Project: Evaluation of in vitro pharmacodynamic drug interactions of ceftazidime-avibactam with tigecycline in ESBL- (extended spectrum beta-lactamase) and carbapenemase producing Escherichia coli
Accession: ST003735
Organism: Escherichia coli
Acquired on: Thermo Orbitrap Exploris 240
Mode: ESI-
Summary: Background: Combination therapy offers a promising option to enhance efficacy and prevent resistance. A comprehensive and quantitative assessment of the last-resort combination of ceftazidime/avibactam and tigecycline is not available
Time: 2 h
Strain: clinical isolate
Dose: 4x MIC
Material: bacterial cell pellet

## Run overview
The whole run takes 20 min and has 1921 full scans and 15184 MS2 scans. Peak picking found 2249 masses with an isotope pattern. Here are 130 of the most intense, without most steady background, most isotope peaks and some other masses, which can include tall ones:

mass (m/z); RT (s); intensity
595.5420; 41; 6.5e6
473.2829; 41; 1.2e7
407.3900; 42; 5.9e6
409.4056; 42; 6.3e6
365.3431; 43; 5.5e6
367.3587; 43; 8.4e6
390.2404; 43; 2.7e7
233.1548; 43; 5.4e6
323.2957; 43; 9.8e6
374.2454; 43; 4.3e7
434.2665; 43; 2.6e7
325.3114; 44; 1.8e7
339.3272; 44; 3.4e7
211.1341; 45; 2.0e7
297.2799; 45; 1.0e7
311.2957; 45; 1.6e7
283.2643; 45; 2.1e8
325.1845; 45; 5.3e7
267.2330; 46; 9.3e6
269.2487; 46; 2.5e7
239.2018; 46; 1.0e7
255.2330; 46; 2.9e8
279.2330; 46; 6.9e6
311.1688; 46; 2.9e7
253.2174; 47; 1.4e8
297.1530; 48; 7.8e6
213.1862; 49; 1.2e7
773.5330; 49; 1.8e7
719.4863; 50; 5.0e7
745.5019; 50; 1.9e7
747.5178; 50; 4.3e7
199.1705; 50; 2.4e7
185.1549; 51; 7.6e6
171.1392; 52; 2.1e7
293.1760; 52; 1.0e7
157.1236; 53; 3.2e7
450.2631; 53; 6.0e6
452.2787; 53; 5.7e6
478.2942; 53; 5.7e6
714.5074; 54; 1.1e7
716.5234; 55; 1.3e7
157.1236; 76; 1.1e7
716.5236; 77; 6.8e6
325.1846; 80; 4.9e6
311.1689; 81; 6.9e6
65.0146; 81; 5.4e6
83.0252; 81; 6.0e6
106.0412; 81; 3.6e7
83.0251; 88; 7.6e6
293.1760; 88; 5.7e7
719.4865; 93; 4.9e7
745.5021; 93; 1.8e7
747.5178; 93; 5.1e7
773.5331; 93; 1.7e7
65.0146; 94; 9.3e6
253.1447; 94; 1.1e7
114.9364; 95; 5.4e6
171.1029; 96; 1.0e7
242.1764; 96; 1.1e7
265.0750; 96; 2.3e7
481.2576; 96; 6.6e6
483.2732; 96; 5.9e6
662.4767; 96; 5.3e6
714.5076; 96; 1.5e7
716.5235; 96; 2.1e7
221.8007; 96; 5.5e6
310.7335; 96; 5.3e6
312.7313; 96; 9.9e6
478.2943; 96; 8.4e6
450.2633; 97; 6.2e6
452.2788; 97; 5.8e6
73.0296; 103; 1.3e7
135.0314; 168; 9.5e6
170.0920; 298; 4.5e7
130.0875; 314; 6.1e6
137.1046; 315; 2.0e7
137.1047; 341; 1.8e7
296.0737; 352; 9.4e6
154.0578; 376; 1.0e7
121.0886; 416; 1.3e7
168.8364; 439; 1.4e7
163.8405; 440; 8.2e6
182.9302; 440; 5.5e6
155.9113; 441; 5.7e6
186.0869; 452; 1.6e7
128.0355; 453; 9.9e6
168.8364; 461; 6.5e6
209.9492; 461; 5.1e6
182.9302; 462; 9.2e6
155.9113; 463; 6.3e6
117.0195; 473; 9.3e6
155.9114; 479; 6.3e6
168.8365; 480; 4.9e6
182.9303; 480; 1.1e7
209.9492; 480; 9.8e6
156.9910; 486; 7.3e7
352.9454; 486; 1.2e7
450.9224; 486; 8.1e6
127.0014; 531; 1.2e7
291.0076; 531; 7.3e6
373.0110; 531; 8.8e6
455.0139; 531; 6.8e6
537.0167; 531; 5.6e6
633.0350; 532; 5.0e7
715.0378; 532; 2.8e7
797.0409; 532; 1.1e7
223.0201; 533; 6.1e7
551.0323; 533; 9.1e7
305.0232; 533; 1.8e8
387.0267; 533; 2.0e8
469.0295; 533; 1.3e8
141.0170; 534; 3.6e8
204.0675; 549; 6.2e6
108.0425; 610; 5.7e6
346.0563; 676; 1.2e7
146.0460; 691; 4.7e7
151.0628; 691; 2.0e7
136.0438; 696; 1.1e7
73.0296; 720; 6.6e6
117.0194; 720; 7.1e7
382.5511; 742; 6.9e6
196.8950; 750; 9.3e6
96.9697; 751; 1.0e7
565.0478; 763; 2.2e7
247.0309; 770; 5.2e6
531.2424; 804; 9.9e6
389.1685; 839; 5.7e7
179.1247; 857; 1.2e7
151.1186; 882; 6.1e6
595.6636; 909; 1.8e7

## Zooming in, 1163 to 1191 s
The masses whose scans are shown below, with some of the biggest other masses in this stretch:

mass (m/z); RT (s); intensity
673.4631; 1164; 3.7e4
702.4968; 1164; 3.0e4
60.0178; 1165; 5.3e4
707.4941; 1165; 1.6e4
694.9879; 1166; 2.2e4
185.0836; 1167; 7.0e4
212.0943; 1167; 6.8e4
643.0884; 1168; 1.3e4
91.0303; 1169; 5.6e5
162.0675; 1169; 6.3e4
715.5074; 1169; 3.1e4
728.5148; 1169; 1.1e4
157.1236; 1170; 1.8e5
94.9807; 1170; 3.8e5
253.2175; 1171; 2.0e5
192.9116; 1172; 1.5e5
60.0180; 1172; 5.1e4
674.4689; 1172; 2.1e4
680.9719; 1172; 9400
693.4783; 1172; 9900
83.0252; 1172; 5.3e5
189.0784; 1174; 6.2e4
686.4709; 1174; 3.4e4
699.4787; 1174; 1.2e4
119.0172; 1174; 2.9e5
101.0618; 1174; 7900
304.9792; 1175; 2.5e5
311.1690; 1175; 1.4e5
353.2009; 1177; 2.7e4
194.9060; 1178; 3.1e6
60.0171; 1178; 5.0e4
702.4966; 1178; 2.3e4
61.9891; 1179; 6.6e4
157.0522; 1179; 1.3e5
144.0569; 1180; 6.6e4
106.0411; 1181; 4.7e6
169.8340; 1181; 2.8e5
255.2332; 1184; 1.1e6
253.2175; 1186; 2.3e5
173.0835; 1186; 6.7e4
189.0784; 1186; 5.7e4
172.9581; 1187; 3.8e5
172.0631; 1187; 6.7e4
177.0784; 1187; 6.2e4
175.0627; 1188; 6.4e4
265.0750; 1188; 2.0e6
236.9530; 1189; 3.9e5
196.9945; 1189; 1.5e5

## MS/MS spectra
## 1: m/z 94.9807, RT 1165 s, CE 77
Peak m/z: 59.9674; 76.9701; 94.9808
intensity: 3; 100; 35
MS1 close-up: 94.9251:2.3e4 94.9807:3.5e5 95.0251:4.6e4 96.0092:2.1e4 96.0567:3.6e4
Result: Likely formula CH4O3S ([M-H]-, ion CH3O3S-). A better scan would help confirm this.
Possible structures for CH4O3S [M-H]- (probability): Methanesulfonic acid, CS(=O)(=O)O, p=29% | C=S(=O)(O)O, p=5% | hydroxymethanesulfinic acid, O=S(O)CO, p=3% | none of these, p=63%
Assigned peaks: 76.9701: CHO2S- (H2O lost) | 94.9808: precursor

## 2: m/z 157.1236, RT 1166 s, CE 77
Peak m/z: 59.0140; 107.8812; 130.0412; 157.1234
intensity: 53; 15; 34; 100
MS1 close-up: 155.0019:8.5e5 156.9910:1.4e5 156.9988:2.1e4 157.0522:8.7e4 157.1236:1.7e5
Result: Likely formula C9H18O2 ([M-H]-, ion C9H17O2-). The spectrum may be mixed.
Possible structures for C9H18O2 [M-H]- (probability): Heptyl acetate, CCCCCCCOC(C)=O, p=28% | none of these, p=72%
Assigned peaks: 59.0140: C2H3O2- (C7H14 lost) | 157.1234: precursor

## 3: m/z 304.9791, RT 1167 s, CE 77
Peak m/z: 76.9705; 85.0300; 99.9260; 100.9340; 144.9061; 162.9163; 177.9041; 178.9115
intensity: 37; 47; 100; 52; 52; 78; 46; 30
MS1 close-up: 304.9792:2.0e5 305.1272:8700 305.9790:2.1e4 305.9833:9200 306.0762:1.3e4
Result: Reads as inorganic or metal-containing ion.

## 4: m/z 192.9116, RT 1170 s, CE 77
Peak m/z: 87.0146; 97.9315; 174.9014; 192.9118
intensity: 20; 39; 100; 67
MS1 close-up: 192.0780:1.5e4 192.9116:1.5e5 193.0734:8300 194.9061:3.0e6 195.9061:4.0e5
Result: Reads as inorganic or metal-containing ion.

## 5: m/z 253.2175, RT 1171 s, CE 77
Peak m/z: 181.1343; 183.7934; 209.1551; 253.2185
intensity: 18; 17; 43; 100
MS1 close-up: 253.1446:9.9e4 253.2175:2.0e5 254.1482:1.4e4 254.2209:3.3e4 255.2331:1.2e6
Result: Likely formula C16H30O2 ([M-H]-, ion C16H29O2-).
Assigned peaks: 209.1551: C13H21O2- (C3H8 lost) | 253.2185: precursor

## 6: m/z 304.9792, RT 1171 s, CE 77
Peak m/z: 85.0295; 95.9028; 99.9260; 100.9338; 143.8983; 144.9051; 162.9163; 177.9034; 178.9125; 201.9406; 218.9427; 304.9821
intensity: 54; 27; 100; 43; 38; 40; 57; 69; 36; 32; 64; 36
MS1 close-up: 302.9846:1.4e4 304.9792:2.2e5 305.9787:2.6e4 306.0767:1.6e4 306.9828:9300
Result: Reads as inorganic or metal-containing ion.

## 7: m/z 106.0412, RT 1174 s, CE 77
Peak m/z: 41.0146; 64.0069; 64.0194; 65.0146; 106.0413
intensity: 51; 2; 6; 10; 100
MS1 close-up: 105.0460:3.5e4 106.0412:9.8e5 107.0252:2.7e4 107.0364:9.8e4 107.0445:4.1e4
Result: Likely formula C5H5N3 ([M-H]-, ion C5H4N3-).
Possible structures for C5H5N3 [M-H]- (probability): 5-ethynyl-1H-imidazol-2-amine, C#Cc1cnc(N)[nH]1, p=10% | CC(CC#N)=NC#N (in silico), p=4% | none of these, p=86%
Assigned peaks: 64.0194: C4H2N- (CH2N2 lost) | 65.0146: C3HN2- (C2H3N lost) | 106.0413: precursor

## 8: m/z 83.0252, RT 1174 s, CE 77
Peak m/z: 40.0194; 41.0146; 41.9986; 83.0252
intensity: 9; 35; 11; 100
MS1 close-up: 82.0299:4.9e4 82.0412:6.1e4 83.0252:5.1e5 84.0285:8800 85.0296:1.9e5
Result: Ion formula C3H3N2O-; adduct and structure open.
Assigned peaks: 40.0194: C2H2N- (HNCO lost) | 41.9986: CNO- (C2H3N lost) | 83.0252: precursor

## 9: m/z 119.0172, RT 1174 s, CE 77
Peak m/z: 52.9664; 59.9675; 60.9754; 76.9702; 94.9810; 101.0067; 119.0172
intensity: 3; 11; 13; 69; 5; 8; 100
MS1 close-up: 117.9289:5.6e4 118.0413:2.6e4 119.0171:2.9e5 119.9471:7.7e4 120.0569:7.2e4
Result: Tentative composition C4H7O2S-. Likely class: Sulfonyls.
Assigned peaks: 60.9754: CHOS- (C3H6O lost) | 76.9702: CHO2S- (C3H6 lost) | 101.0067: C4H5OS- (H2O lost) | 119.0172: precursor

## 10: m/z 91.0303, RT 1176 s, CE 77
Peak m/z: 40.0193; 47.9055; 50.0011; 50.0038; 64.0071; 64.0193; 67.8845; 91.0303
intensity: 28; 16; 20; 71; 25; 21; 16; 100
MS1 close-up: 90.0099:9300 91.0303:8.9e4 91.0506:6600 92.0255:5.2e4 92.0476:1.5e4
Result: Likely formula C5H4N2 ([M-H]-, ion C5H3N2-).
Possible structures for C5H4N2 [M-H]- (probability): Pyrrole-2-carbonitrile, N#Cc1ccc[nH]1, p=9% | 1H-pyrrole-3-carbonitrile, N#Cc1cc[nH]c1, p=7% | none of these, p=84%
Assigned peaks: 50.0038: C3N- (C2H3N lost) | 64.0071: C3N2-• | 64.0193: C4H2N- (HCN lost) | 91.0303: precursor

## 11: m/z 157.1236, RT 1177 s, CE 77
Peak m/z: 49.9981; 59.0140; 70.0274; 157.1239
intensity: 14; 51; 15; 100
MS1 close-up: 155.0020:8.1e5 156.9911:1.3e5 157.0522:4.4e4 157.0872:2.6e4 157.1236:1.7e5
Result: Likely formula C9H18O2 ([M-H]-, ion C9H17O2-). The spectrum may be mixed.
Possible structures for C9H18O2 [M-H]- (probability): Heptyl acetate, CCCCCCCOC(C)=O, p=28% | none of these, p=72%
Assigned peaks: 59.0140: C2H3O2- (C7H14 lost) | 157.1239: precursor

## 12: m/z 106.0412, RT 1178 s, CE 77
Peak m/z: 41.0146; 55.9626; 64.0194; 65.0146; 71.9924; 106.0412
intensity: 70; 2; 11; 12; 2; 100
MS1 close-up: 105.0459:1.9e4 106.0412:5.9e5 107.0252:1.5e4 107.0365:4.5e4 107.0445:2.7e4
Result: Ion formula C5H4N3-; adduct and structure open.
Assigned peaks: 64.0194: C4H2N- (CH2N2 lost) | 65.0146: C3HN2- (C2H3N lost) | 106.0412: precursor

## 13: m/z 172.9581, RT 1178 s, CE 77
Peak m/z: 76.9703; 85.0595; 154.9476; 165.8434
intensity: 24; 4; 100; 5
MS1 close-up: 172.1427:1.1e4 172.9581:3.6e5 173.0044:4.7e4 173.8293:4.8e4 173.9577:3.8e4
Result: Reads as inorganic or metal-containing ion.

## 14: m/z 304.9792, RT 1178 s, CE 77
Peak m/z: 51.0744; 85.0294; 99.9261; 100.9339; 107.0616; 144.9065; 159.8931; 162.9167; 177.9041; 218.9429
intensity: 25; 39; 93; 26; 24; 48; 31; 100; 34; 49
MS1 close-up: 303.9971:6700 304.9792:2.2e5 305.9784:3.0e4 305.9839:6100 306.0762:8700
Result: Reads as inorganic or metal-containing ion.

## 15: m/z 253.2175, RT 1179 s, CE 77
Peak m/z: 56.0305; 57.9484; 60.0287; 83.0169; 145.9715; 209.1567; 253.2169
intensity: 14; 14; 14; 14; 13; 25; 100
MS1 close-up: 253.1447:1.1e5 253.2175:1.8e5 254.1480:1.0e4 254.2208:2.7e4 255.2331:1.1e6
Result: Tentative composition C16H29O2-.

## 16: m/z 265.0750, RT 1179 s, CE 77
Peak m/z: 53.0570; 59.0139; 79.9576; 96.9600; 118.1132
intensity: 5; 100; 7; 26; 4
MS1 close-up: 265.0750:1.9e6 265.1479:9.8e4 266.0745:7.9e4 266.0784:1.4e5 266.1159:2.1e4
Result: Likely formula C10H18O6S ([M-H]-, ion C10H17O6S-). A better scan would help confirm this.
Assigned peaks: 59.0139: C2H3O2- | 96.9600: HO4S- (C10H16O2 lost)

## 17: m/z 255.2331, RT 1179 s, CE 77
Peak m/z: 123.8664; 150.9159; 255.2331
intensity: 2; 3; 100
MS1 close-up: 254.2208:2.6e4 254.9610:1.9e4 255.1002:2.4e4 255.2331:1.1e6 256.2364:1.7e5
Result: Ion formula C16H31O2-; adduct and structure open. A better scan would help confirm this.

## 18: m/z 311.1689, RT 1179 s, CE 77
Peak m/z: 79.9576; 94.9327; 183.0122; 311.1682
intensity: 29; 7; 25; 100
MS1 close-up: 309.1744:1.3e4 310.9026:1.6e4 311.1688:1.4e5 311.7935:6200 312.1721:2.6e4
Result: Likely formula C17H28O3S ([M-H]-, ion C17H27O3S-). Likely class: Benzene and substituted derivatives.
Possible structures for C17H28O3S [M-H]- (probability): 4-undecylbenzenesulfonic acid, CCCCCCCCCCCc1ccc(S(=O)(=O)O)cc1, p=8% | 2-undecan-4-ylbenzenesulfonic acid, CCCCCCCC(CCC)c1ccccc1S(=O)(=O)O, p=5% | 3-hexyl-2-pentylbenzenesulfonic acid, CCCCCCc1cccc(S(=O)(=O)O)c1CCCCC, p=4% | 2-undecan-6-ylbenzenesulfonic acid, CCCCCC(CCCCC)c1ccccc1S(=O)(=O)O, p=4% | none of these, p=79%
Assigned peaks: 183.0122: C8H7O3S- (C9H20 lost) | 311.1682: precursor

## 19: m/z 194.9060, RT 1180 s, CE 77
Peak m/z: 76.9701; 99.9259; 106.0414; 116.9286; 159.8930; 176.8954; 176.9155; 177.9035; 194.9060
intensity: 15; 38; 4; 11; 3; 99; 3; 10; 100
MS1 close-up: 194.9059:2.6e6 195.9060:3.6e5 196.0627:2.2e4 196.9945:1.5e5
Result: Reads as inorganic or metal-containing ion.

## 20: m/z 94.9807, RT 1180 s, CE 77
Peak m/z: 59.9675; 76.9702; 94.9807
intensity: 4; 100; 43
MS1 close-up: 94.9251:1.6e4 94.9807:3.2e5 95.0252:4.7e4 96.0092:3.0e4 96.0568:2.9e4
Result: Ion formula CH3O3S-; adduct and structure open. A better scan would help confirm this.
Possible structures for CH4O3S [M-H]- (probability): Methanesulfonic acid, CS(=O)(=O)O, p=15% | C=S(=O)(O)O, p=3% | none of these, p=82%
Assigned peaks: 76.9702: CHO2S- (H2O lost) | 94.9807: precursor

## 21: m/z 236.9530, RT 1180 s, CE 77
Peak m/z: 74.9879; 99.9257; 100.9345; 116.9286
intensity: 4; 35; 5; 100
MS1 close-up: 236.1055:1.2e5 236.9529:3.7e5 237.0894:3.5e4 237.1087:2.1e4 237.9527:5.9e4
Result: Reads as inorganic or metal-containing ion. A better scan would help confirm this.

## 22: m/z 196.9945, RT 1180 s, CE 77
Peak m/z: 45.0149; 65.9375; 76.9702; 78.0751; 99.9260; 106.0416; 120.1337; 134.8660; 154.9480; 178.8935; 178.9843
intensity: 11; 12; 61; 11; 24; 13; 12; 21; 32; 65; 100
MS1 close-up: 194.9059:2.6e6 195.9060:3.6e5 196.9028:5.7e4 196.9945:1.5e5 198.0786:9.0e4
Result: Reads as inorganic or metal-containing ion. The spectrum may be mixed.

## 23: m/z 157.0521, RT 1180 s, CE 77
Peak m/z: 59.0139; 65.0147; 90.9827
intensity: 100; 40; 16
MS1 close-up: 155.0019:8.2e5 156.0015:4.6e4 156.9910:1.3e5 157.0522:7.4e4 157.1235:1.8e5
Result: Ion formula C8H5N4-; adduct and structure open. A better scan would help confirm this. The spectrum may be mixed.

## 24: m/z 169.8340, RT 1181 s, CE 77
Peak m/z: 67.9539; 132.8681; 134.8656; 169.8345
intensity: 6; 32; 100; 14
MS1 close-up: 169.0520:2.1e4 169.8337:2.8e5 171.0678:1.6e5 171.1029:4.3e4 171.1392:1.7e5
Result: Reads as inorganic or metal-containing ion. A better scan would help confirm this.

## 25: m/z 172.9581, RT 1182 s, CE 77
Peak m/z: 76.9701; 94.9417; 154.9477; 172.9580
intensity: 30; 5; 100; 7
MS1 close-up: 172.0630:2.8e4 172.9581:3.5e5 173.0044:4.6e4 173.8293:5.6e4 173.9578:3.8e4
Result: Reads as inorganic or metal-containing ion. A better scan would help confirm this.

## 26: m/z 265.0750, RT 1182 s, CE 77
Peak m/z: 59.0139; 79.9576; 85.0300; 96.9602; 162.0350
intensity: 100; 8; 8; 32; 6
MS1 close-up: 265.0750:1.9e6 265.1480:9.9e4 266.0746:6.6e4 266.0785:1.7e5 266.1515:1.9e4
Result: Likely formula C10H18O6S ([M-H]-, ion C10H17O6S-). A better scan would help confirm this.
Assigned peaks: 59.0139: C2H3O2- | 85.0300: C4H5O2- (C6H12O4S lost) | 96.9602: HO4S- (C10H16O2 lost)

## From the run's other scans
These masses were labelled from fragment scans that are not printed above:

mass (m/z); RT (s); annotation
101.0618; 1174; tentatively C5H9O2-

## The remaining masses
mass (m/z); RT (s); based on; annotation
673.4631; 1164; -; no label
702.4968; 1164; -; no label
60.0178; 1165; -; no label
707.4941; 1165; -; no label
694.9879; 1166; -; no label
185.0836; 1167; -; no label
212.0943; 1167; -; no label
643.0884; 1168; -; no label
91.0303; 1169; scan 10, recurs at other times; probably C5H4N2 [M-H]- (perhaps background, or a peak's tail)
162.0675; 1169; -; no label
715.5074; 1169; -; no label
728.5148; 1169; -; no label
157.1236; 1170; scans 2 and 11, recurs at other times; probably C9H18O2 [M-H]- (the spectrum may be mixed) (perhaps background, or a peak's tail)
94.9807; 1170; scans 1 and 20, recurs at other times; probably CH4O3S [M-H]- (perhaps background, or a peak's tail)
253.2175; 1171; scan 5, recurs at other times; probably C16H30O2 [M-H]- (perhaps background, or a peak's tail)
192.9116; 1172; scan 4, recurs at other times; probably an inorganic or metal-containing ion (perhaps background, or a peak's tail)
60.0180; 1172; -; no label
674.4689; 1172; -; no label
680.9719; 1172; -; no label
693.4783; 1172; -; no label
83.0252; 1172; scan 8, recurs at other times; C3H3N2O- (perhaps background, or a peak's tail)
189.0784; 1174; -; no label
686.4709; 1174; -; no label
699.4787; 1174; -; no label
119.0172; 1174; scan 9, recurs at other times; tentatively C4H7O2S- (perhaps background, or a peak's tail)
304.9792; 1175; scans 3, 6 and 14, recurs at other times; probably an inorganic or metal-containing ion (perhaps background, or a peak's tail)
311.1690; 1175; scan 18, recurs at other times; probably C17H28O3S [M-H]- (perhaps background, or a peak's tail)
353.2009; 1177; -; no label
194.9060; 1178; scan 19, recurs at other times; probably an inorganic or metal-containing ion (perhaps background, or a peak's tail)
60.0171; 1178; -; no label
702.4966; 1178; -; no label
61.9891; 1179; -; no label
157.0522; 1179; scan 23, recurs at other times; probably C8H5N4- (the spectrum may be mixed) (perhaps background, or a peak's tail)
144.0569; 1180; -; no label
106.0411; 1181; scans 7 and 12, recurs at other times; probably C5H5N3 [M-H]- (perhaps background, or a peak's tail)
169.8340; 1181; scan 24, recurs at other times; probably an inorganic or metal-containing ion (perhaps background, or a peak's tail)
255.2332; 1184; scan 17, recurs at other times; probably C16H31O2- (perhaps background, or a peak's tail)
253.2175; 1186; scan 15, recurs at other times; tentatively C16H29O2- (perhaps background, or a peak's tail)
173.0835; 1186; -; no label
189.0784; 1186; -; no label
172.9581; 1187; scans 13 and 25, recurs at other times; probably an inorganic or metal-containing ion (perhaps background, or a peak's tail)
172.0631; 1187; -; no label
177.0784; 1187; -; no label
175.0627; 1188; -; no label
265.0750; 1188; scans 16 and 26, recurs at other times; probably C10H18O6S [M-H]- (perhaps background, or a peak's tail)
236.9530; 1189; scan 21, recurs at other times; probably an inorganic or metal-containing ion (perhaps background, or a peak's tail)
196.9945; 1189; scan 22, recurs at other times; probably an inorganic or metal-containing ion (perhaps background, or a peak's tail)